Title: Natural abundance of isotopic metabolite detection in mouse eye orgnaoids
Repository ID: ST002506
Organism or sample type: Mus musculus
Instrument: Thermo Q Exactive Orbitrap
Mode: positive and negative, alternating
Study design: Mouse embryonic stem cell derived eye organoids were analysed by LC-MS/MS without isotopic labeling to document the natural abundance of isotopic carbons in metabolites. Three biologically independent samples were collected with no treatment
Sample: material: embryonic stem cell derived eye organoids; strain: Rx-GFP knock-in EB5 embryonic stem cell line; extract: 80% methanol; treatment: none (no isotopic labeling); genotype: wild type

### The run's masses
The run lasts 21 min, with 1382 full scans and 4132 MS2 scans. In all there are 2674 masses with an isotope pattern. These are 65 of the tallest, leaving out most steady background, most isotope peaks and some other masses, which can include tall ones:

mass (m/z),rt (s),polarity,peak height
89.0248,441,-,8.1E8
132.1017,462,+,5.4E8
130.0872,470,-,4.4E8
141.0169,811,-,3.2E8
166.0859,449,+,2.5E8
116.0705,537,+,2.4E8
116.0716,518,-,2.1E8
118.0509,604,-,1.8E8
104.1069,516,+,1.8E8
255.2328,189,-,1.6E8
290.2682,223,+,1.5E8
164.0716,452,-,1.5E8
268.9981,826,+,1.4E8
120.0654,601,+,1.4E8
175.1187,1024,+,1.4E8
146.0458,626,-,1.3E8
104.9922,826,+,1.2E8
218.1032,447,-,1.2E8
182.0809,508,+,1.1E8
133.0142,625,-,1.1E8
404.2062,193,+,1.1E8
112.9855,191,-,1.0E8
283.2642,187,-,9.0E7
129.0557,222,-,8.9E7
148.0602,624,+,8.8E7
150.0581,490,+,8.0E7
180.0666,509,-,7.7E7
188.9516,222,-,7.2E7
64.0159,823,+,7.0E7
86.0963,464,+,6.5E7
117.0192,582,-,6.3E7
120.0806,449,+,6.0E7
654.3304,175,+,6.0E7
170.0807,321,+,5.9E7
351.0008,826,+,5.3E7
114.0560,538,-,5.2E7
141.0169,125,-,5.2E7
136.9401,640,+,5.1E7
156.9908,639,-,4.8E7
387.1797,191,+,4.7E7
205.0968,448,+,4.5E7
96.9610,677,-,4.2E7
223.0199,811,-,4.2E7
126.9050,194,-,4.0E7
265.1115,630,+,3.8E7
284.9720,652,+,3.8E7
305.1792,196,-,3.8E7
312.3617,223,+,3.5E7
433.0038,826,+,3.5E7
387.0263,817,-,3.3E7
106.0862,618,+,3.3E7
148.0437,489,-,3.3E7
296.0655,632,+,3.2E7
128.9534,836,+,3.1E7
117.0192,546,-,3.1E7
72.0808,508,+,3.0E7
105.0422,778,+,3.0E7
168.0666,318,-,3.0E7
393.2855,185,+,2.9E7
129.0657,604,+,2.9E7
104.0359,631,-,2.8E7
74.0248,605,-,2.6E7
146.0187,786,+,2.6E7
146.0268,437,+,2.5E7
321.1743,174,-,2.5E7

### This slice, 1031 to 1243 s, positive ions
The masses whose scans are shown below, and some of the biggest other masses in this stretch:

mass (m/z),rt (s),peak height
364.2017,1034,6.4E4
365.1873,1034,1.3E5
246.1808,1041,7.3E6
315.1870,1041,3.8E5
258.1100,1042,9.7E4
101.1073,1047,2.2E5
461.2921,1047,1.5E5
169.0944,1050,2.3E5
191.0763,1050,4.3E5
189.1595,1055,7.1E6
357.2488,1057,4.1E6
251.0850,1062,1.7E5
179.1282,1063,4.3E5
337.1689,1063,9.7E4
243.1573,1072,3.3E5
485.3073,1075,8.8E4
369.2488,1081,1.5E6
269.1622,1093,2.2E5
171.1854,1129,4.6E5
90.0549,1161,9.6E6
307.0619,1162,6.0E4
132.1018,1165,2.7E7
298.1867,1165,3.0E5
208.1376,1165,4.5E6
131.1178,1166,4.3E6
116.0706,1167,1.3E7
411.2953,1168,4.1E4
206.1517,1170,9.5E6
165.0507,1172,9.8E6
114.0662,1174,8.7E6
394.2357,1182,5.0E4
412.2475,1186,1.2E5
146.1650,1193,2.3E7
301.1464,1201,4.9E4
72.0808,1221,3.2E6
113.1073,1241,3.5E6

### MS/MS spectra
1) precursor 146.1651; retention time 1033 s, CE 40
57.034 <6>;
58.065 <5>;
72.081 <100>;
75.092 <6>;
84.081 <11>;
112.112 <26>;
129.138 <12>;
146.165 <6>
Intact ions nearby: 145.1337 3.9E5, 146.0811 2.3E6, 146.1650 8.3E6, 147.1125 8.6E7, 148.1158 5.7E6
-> [M+H]+, C7H19N3, NCCCCNCCCN, spermidine [level 2].
Assigned peaks:
- 146.165 C7H20N3+ (precursor)
- 129.138 C7H17N2+ (loss of NH3)
- 75.092 C3H11N2+ (loss of C4H9N)
- 72.081 C4H10N+ from *CCCCN
- 58.065 C3H8N+ (loss of C4H12N2)

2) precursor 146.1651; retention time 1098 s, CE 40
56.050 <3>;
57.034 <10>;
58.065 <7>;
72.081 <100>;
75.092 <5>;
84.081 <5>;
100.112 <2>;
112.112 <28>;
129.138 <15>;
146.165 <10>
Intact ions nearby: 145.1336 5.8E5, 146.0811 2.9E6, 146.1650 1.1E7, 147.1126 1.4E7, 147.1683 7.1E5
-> Neutral formula C7H19N3 ([M+H]+); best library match spermidine, SMILES NCCCCNCCCN.
Assigned peaks:
- 146.165 C7H20N3+ (precursor)
- 129.138 C7H17N2+ (loss of NH3)
- 75.092 C3H11N2+ (loss of C4H9N)
- 72.081 C4H10N+ from *CCCCN
- 58.065 C3H8N+ (loss of C4H12N2)

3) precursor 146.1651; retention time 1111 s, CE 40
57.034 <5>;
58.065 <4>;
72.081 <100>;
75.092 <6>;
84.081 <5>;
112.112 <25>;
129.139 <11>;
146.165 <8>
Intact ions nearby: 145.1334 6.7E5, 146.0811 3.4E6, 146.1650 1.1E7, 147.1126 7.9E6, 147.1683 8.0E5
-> [M+H]+, C7H19N3, NCCCCNCCCN, spermidine [level 2].
Assigned peaks:
- 146.165 C7H20N3+ (precursor)
- 129.139 C7H17N2+ (loss of NH3)
- 75.092 C3H11N2+ (loss of C4H9N)
- 72.081 C4H10N+ from *CCCCN
- 58.065 C3H8N+ (loss of C4H12N2)

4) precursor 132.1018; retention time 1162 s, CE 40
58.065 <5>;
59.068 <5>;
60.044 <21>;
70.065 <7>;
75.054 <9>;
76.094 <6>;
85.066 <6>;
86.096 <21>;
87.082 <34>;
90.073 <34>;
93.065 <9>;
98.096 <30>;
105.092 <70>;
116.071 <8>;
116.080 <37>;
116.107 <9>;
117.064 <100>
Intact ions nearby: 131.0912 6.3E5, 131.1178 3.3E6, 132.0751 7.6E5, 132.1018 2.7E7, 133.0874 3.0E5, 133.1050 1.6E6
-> Ion C6H14NO2+, likely [M+H]+ of C6H13NO2; structure open.

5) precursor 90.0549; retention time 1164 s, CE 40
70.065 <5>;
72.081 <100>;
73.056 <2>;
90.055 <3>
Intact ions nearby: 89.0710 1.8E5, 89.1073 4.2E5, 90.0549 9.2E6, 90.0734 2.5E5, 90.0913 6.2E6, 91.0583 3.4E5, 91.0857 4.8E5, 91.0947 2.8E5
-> Ion formula probably C3H8NO2+. Some main peaks are unassigned, so the spectrum may be mixed.

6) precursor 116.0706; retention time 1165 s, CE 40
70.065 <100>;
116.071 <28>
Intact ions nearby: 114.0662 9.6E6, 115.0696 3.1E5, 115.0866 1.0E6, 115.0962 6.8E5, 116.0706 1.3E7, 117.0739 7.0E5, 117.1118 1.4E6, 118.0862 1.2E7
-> Ion C5H10NO2+, likely [M+H]+ of C5H9NO2; structure open. This scan alone may not settle the call. Confidence 0.83.
Assigned peaks:
- 116.071 C5H10NO2+ (precursor)
- 70.065 C4H8N+ (loss of CH2O2)

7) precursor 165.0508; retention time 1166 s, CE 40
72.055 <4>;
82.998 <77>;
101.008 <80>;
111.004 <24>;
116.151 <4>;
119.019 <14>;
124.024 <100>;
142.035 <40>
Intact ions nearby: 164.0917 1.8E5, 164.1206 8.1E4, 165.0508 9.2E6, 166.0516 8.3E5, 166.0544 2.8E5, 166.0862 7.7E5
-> Reads as magnesium adduct ion (MgC6H9N2O2+). Confidence 0.87.

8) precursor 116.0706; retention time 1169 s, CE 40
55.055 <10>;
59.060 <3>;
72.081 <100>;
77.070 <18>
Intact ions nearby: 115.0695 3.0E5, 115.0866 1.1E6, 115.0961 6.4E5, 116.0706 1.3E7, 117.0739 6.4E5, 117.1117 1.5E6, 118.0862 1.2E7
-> Ion C5H10NO2+, likely [M+H]+ of C5H9NO2; structure open. Confidence 0.90.
Assigned peaks:
- 72.081 C4H10N+ (loss of CO2)
- 55.055 C4H7+ (loss of CH3NO2)

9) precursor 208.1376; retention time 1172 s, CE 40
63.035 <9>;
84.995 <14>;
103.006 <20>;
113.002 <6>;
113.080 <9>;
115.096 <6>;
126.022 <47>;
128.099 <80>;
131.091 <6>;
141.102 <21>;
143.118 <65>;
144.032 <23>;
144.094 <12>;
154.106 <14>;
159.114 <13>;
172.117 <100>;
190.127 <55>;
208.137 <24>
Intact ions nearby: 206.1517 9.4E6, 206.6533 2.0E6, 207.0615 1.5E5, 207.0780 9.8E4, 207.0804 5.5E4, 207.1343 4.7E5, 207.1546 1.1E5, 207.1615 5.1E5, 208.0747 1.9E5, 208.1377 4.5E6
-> Losses from the precursor: H2O to 190.127, 2 H2O to 172.117, 3 H2O to 154.106.

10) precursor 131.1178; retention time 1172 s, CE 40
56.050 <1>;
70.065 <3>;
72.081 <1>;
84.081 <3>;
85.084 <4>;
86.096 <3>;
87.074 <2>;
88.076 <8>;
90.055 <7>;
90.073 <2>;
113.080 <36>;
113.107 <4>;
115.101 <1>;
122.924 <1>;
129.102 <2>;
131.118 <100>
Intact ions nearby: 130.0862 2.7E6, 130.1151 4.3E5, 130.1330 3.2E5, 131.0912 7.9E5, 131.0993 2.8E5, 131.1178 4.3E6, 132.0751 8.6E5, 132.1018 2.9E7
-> Composition C6H15N2O+; not identified further.

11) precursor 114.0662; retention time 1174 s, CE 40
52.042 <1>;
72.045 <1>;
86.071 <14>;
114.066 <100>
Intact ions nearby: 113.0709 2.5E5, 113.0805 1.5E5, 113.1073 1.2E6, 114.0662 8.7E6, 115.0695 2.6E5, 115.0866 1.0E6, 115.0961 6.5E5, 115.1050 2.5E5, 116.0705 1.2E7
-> Ion C4H8N3O+, likely [M+H]+ of C4H7N3O; structure open. Confidence 0.80.
Assigned peaks:
- 114.066 C4H8N3O+ (precursor)
- 86.071 C3H8N3+ (loss of CO)
- 72.045 C3H6NO+ (loss of CH2N2)
Candidates for C4H7N3O [M+H]+, with the chance of each:
- Creatinine, CN1CC(=O)NC1=N (0.27)
- not listed (0.73)

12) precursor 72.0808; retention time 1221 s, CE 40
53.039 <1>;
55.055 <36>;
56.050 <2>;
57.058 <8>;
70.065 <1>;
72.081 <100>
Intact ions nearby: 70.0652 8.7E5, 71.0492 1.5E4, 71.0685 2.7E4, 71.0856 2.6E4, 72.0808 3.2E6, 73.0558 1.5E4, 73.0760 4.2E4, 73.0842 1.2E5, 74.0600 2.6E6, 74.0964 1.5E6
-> Composition C4H10N+; not identified further. Confidence 1.00.
Assigned peaks:
- 72.081 C4H10N+ (precursor)
- 56.050 C3H6N+ (loss of CH4)
- 55.055 C4H7+ (loss of NH3)

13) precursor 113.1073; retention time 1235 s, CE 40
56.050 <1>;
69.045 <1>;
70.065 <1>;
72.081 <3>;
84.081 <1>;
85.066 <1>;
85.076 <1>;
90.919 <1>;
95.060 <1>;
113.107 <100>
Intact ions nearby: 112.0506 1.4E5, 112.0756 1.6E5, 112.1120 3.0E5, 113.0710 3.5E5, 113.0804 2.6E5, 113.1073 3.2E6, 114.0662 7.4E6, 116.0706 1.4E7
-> Composition C6H13N2+; not identified further. Confidence 1.00.
Assigned peaks:
- 113.107 C6H13N2+ (precursor)
- 85.076 C4H9N2+ (loss of C2H4)
- 84.081 C5H10N+ (loss of CH3N)
- 72.081 C4H10N+ (loss of C2H3N)
- 70.065 C4H8N+ (loss of C2H5N)
- 69.045 C3H5N2+ (loss of C3H8)
- 56.050 C3H6N+ (loss of C3H7N)

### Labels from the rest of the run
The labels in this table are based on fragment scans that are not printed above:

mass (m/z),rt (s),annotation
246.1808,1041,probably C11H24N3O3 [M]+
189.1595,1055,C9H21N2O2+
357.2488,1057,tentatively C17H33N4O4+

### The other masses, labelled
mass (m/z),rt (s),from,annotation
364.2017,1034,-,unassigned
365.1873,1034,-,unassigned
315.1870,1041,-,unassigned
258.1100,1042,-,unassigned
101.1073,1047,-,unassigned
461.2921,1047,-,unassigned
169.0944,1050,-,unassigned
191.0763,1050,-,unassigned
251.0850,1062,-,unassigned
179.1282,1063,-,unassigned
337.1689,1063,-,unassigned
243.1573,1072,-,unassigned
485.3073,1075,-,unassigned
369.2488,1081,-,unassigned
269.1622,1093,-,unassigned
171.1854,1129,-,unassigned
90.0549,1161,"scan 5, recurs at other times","tentatively C3H8NO2+ (the spectrum may be mixed) (perhaps background, or a peak's tail)"
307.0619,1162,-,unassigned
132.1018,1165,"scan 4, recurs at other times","probably C6H13NO2 [M+H]+ (perhaps background, or a peak's tail)"
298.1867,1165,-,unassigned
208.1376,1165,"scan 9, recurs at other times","unassigned (perhaps background, or a peak's tail)"
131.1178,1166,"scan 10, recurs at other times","probably C6H15N2O+ (perhaps background, or a peak's tail)"
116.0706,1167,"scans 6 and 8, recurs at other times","probably C5H9NO2 [M+H]+ (perhaps background, or a peak's tail)"
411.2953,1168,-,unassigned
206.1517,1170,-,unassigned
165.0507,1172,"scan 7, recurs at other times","probably a magnesium adduct ion (perhaps background, or a peak's tail)"
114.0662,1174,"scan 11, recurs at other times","probably C4H7N3O [M+H]+ (perhaps background, or a peak's tail)"
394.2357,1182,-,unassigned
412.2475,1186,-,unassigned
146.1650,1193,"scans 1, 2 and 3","putatively spermidine, C7H19N3 [M+H]+"
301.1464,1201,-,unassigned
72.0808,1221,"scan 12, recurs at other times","C4H10N+ (perhaps background, or a peak's tail)"
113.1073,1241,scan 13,C6H13N2+